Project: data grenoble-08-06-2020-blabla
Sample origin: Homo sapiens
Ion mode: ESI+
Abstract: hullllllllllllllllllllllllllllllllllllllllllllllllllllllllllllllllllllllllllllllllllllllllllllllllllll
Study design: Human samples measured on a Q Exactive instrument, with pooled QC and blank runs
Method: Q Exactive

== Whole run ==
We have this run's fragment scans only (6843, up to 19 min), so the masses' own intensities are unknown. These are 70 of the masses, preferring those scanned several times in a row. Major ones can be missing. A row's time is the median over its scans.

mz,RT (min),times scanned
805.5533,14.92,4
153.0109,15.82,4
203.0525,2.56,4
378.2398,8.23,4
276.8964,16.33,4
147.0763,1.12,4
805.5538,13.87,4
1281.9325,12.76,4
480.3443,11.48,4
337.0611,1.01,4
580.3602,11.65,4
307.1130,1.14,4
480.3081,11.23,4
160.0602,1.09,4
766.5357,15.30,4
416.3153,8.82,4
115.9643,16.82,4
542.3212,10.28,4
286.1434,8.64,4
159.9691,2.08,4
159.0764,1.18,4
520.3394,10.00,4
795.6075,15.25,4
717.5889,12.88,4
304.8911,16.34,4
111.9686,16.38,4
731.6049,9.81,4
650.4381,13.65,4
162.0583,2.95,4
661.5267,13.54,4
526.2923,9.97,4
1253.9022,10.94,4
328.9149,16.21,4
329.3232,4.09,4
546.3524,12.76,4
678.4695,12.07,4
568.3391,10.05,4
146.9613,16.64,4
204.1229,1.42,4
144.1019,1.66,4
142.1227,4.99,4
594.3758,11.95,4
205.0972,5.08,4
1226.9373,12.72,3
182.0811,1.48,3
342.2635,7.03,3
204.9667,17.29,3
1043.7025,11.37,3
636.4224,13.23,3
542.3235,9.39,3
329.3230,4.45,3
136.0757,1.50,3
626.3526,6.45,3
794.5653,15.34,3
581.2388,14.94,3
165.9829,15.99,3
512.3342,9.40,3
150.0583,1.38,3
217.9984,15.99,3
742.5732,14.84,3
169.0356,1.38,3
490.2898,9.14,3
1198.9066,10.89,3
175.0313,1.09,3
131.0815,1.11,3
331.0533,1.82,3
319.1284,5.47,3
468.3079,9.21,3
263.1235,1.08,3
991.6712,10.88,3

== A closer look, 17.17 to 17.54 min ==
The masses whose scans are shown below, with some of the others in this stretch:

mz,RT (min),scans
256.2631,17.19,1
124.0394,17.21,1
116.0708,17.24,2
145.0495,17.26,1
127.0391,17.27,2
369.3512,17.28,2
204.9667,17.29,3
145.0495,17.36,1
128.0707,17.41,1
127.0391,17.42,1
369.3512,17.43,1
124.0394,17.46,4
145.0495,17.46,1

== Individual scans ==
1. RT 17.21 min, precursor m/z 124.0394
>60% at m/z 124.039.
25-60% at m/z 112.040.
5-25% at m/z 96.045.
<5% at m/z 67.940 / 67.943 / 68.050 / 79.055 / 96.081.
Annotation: Ion formula C6H6NO2+; adduct and structure open.
Peaks:
- 68.050: C4H6N+
- 96.045: C5H6NO+
- 124.039: C6H6NO2+ (precursor)
Ranked candidates for C6H5NO2 [M+H]+:
- 0.05 5-hydroxypyridine-2-carbaldehyde, O=Cc1ccc(O)cn1
- 0.04 3-hydroxypyridine-2-carbaldehyde, O=Cc1ncccc1O
- 0.04 4-oxo-1H-pyridine-2-carbaldehyde, O=Cc1cc(=O)cc[nH]1
- 0.04 [1,3]dioxolo[4,5-b]pyridine, c1cnc2c(c1)OCO2
- 0.83 none of these

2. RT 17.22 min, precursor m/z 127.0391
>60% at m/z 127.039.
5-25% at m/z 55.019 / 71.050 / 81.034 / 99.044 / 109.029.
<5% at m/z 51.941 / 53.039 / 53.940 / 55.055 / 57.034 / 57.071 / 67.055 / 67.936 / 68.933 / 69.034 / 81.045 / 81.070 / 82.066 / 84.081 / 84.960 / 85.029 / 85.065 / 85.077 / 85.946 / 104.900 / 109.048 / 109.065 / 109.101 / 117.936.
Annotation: Ion formula C6H7O3+; adduct and structure open.
Peaks:
- 53.039: C4H5+
- 55.019: C3H3O+
- 55.055: C4H7+
- 57.034: C3H5O+
- 69.034: C4H5O+
- 71.050: C4H7O+
- 81.034: C5H5O+
- 85.029: C4H5O2+
- 99.044: C5H7O2+
- 109.029: C6H5O2+
- 127.039: C6H7O3+ (precursor)

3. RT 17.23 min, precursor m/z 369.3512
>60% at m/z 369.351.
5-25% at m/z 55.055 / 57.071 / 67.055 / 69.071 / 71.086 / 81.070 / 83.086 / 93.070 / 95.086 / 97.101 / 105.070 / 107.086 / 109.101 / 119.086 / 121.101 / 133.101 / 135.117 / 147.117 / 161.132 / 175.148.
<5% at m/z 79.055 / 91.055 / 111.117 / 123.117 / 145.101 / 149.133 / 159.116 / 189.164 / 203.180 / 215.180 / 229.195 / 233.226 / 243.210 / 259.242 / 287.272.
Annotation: Ion formula C27H45+; adduct and structure open. Likely class: Steroids and steroid derivatives.
Peaks:
- 55.055: C4H7+
- 57.071: C4H9+
- 67.055: C5H7+
- 69.071: C5H9+
- 71.086: C5H11+
- 79.055: C6H7+
- 81.070: C6H9+
- 83.086: C6H11+
- 91.055: C7H7+
- 93.070: C7H9+
- 95.086: C7H11+
- 97.101: C7H13+
- 105.070: C8H9+
- 107.086: C8H11+
- 109.101: C8H13+
- 111.117: C8H15+
- 119.086: C9H11+
- 121.101: C9H13+
- 123.117: C9H15+
- 133.101: C10H13+
- 135.117: C10H15+
- 145.101: C11H13+
- 147.117: C11H15+
- 149.133: C11H17+
- 161.132: C12H17+
- 175.148: C13H19+
- 189.164: C14H21+
- 203.180: C15H23+
- 215.180: C16H23+
- 229.195: C17H25+
- 369.351: C27H45+ (precursor)
Ranked candidates:
- 0.18 Cholestan-3-One, CC(C)CCCC(C)C1CCC2C3CCC4CC(=O)CCC4(C)C3CCC12C as [M+H-H2O]+
- 0.07 5-beta-cholestan-3-beta,6-beta-diol, CC(C)CCCC(C)C1CCC2C3CC(O)C4CC(O)CCC4(C)C3CCC12C as [M+H-2H2O]+
- 0.06 5beta-cholestane-3alpha,7alpha-diol, CC(C)CCCC(C)C1CCC2C3C(O)CC4CC(O)CCC4(C)C3CCC12C as [M+H-2H2O]+
- 0.06 5alpha-Hydroxycholesterol, CC(C)CCCC(C)C1CCC2C3CCC4(O)CC(O)CCC4(C)C3CCC12C as [M+H-2H2O]+
- 0.05 CC(C)CCCC(C)C1CCC2C3CCC4CC(O)CC(O)C4(C)C3CCC12C as [M+H-2H2O]+
- 0.58 none of these

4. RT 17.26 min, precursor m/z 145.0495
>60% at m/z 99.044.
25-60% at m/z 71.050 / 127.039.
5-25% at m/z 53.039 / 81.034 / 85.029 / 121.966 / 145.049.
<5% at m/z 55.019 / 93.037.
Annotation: Ion formula C6H9O4+; adduct and structure open.
Peaks:
- 53.039: C4H5+
- 55.019: C3H3O+
- 71.050: C4H7O+
- 81.034: C5H5O+
- 85.029: C4H5O2+
- 99.044: C5H7O2+
- 127.039: C6H7O3+
- 145.049: C6H9O4+ (precursor)

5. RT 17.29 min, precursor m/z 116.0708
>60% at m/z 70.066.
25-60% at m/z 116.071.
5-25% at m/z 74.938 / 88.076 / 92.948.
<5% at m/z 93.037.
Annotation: C5H9NO2, seen as [M+H]+; assigned to Proline, O=C(O)C1CCCN1.
Peaks:
- 70.066: C4H8N+ pyrrolinium (proline/pyrrolidine immonium)
- 88.076: C4H10NO+
- 116.071: C5H10NO2+ (precursor)
Ranked candidates for C5H9NO2 [M+H]+:
- 0.96 Proline, O=C(O)C1CCCN1
- 0.04 none of these

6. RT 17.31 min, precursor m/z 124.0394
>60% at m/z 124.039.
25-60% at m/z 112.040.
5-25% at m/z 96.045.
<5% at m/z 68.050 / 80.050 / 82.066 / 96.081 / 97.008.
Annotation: Ion formula C6H6NO2+; adduct and structure open.
Peaks:
- 68.050: C4H6N+
- 80.050: C5H6N+
- 96.045: C5H6NO+
- 124.039: C6H6NO2+ (precursor)
Ranked candidates for C6H5NO2 [M+H]+:
- 0.05 5-hydroxypyridine-2-carbaldehyde, O=Cc1ccc(O)cn1
- 0.04 3-hydroxypyridine-2-carbaldehyde, O=Cc1ncccc1O
- 0.04 4-oxo-1H-pyridine-2-carbaldehyde, O=Cc1cc(=O)cc[nH]1
- 0.04 [1,3]dioxolo[4,5-b]pyridine, c1cnc2c(c1)OCO2
- 0.83 none of these

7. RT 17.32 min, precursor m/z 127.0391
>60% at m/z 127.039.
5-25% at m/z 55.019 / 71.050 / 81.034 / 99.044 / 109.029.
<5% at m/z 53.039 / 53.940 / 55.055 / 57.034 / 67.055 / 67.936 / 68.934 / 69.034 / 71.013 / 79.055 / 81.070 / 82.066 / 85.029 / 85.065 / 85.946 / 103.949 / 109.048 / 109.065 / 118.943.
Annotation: Ion formula C6H7O3+; adduct and structure open.
Peaks:
- 53.039: C4H5+
- 55.019: C3H3O+
- 55.055: C4H7+
- 57.034: C3H5O+
- 69.034: C4H5O+
- 71.013: C3H3O2+
- 71.050: C4H7O+
- 81.034: C5H5O+
- 85.029: C4H5O2+
- 99.044: C5H7O2+
- 109.029: C6H5O2+
- 127.039: C6H7O3+ (precursor)

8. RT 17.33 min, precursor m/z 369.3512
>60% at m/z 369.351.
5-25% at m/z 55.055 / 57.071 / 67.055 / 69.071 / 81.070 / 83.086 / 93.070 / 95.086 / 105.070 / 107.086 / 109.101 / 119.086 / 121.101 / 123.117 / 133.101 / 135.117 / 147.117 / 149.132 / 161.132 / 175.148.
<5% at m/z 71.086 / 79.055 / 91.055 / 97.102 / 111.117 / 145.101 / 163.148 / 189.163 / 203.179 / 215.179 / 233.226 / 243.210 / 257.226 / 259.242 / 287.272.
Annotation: Ion formula C27H45+; adduct and structure open. Likely class: Steroids and steroid derivatives.
Peaks:
- 55.055: C4H7+
- 57.071: C4H9+
- 67.055: C5H7+
- 69.071: C5H9+
- 71.086: C5H11+
- 79.055: C6H7+
- 81.070: C6H9+
- 83.086: C6H11+
- 91.055: C7H7+
- 93.070: C7H9+
- 95.086: C7H11+
- 97.102: C7H13+
- 105.070: C8H9+
- 107.086: C8H11+
- 109.101: C8H13+
- 111.117: C8H15+
- 119.086: C9H11+
- 121.101: C9H13+
- 123.117: C9H15+
- 133.101: C10H13+
- 135.117: C10H15+
- 145.101: C11H13+
- 147.117: C11H15+
- 149.132: C11H17+
- 161.132: C12H17+
- 163.148: C12H19+
- 175.148: C13H19+
- 203.179: C15H23+
- 259.242: C19H31+
- 369.351: C27H45+ (precursor)
Ranked candidates:
- 0.18 Cholestan-3-One, CC(C)CCCC(C)C1CCC2C3CCC4CC(=O)CCC4(C)C3CCC12C as [M+H-H2O]+
- 0.07 5-beta-cholestan-3-beta,6-beta-diol, CC(C)CCCC(C)C1CCC2C3CC(O)C4CC(O)CCC4(C)C3CCC12C as [M+H-2H2O]+
- 0.06 5beta-cholestane-3alpha,7alpha-diol, CC(C)CCCC(C)C1CCC2C3C(O)CC4CC(O)CCC4(C)C3CCC12C as [M+H-2H2O]+
- 0.06 5alpha-Hydroxycholesterol, CC(C)CCCC(C)C1CCC2C3CCC4(O)CC(O)CCC4(C)C3CCC12C as [M+H-2H2O]+
- 0.05 CC(C)CCCC(C)C1CCC2C3CCC4CC(O)CC(O)C4(C)C3CCC12C as [M+H-2H2O]+
- 0.58 none of these

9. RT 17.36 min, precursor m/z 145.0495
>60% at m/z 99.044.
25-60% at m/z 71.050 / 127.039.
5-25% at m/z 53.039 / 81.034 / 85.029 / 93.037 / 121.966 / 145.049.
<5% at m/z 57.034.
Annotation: Ion formula C6H9O4+; adduct and structure open.
Peaks:
- 53.039: C4H5+
- 57.034: C3H5O+
- 71.050: C4H7O+
- 81.034: C5H5O+
- 85.029: C4H5O2+
- 99.044: C5H7O2+
- 127.039: C6H7O3+
- 145.049: C6H9O4+ (precursor)

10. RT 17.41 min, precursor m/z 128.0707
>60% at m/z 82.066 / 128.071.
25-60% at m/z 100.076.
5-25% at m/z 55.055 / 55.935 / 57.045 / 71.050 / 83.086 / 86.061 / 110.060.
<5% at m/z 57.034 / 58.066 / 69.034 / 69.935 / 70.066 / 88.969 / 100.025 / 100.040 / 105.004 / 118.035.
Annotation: Ion formula C6H10NO2+; adduct and structure open. Likely class: Carboxylic acids and derivatives.
Peaks:
- 55.055: C4H7+
- 57.034: C3H5O+
- 58.066: C3H8N+
- 69.034: C4H5O+
- 70.066: C4H8N+
- 71.050: C4H7O+
- 82.066: C5H8N+
- 86.061: C4H8NO+
- 100.040: C4H6NO2+
- 100.076: C5H10NO+
- 110.060: C6H8NO+
- 128.071: C6H10NO2+ (precursor)

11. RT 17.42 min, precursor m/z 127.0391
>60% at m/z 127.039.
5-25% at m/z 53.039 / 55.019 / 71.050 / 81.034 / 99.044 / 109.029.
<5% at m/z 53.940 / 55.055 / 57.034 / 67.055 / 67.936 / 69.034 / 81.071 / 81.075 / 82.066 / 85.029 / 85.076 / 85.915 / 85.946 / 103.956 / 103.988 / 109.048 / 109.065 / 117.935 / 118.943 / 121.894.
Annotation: Ion formula C6H7O3+; adduct and structure open. Likely class: Pyrans.
Peaks:
- 53.039: C4H5+
- 55.019: C3H3O+
- 55.055: C4H7+
- 57.034: C3H5O+
- 69.034: C4H5O+
- 71.050: C4H7O+
- 81.034: C5H5O+
- 85.029: C4H5O2+
- 99.044: C5H7O2+
- 109.029: C6H5O2+
- 127.039: C6H7O3+ (precursor)

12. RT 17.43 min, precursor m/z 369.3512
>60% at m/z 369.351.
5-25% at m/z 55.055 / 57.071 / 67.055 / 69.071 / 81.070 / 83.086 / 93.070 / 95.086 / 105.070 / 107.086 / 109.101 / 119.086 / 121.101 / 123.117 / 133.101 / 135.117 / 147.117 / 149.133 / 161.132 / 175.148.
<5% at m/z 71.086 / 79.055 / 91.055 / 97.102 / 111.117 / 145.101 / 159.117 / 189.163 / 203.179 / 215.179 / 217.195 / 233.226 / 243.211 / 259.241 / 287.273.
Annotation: Ion formula C27H45+; adduct and structure open. Likely class: Steroids and steroid derivatives.
Peaks:
- 55.055: C4H7+
- 57.071: C4H9+
- 67.055: C5H7+
- 69.071: C5H9+
- 71.086: C5H11+
- 79.055: C6H7+
- 81.070: C6H9+
- 83.086: C6H11+
- 91.055: C7H7+
- 93.070: C7H9+
- 95.086: C7H11+
- 97.102: C7H13+
- 105.070: C8H9+
- 107.086: C8H11+
- 109.101: C8H13+
- 111.117: C8H15+
- 119.086: C9H11+
- 121.101: C9H13+
- 123.117: C9H15+
- 133.101: C10H13+
- 135.117: C10H15+
- 145.101: C11H13+
- 147.117: C11H15+
- 149.133: C11H17+
- 159.117: C12H15+
- 161.132: C12H17+
- 175.148: C13H19+
- 189.163: C14H21+
- 203.179: C15H23+
- 215.179: C16H23+
- 217.195: C16H25+
- 233.226: C17H29+
- 243.211: C18H27+
- 369.351: C27H45+ (precursor)
Ranked candidates:
- 0.18 Cholestan-3-One, CC(C)CCCC(C)C1CCC2C3CCC4CC(=O)CCC4(C)C3CCC12C as [M+H-H2O]+
- 0.07 5-beta-cholestan-3-beta,6-beta-diol, CC(C)CCCC(C)C1CCC2C3CC(O)C4CC(O)CCC4(C)C3CCC12C as [M+H-2H2O]+
- 0.06 5beta-cholestane-3alpha,7alpha-diol, CC(C)CCCC(C)C1CCC2C3C(O)CC4CC(O)CCC4(C)C3CCC12C as [M+H-2H2O]+
- 0.06 5alpha-Hydroxycholesterol, CC(C)CCCC(C)C1CCC2C3CCC4(O)CC(O)CCC4(C)C3CCC12C as [M+H-2H2O]+
- 0.05 CC(C)CCCC(C)C1CCC2C3CCC4CC(O)CC(O)C4(C)C3CCC12C as [M+H-2H2O]+
- 0.58 none of these

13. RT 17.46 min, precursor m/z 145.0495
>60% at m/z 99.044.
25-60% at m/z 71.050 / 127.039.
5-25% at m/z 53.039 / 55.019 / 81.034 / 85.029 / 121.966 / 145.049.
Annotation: Ion formula C6H9O4+; adduct and structure open.
Peaks:
- 53.039: C4H5+
- 55.019: C3H3O+
- 71.050: C4H7O+
- 81.034: C5H5O+
- 85.029: C4H5O2+
- 99.044: C5H7O2+
- 127.039: C6H7O3+
- 145.049: C6H9O4+ (precursor)

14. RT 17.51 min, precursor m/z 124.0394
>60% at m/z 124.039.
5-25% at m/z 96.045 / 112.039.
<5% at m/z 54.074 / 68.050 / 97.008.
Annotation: Ion formula C6H6NO2+; adduct and structure open.
Peaks:
- 68.050: C4H6N+
- 96.045: C5H6NO+
- 124.039: C6H6NO2+ (precursor)
Ranked candidates for C6H5NO2 [M+H]+:
- 0.05 5-hydroxypyridine-2-carbaldehyde, O=Cc1ccc(O)cn1
- 0.04 3-hydroxypyridine-2-carbaldehyde, O=Cc1ncccc1O
- 0.04 4-oxo-1H-pyridine-2-carbaldehyde, O=Cc1cc(=O)cc[nH]1
- 0.04 [1,3]dioxolo[4,5-b]pyridine, c1cnc2c(c1)OCO2
- 0.83 none of these

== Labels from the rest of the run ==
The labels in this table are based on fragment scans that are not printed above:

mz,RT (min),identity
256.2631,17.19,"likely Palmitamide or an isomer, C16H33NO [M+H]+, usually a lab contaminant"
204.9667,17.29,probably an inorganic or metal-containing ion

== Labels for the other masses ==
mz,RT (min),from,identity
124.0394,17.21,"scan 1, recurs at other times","C6H6NO2+ (perhaps background, or a peak's tail)"
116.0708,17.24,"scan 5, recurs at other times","Proline, C5H9NO2 [M+H]+ (perhaps background, or a peak's tail)"
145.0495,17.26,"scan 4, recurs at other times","C6H9O4+ (perhaps background, or a peak's tail)"
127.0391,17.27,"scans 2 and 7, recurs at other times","C6H7O3+ (perhaps background, or a peak's tail)"
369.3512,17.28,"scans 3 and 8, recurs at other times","C27H45+ (perhaps background, or a peak's tail)"
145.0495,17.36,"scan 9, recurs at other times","C6H9O4+ (perhaps background, or a peak's tail)"
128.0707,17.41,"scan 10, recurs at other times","C6H10NO2+ (perhaps background, or a peak's tail)"
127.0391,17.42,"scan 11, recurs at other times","C6H7O3+ (perhaps background, or a peak's tail)"
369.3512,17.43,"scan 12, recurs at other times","C27H45+ (perhaps background, or a peak's tail)"
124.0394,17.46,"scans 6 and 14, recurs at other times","C6H6NO2+ (perhaps background, or a peak's tail)"
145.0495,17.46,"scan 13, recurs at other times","C6H9O4+ (perhaps background, or a peak's tail)"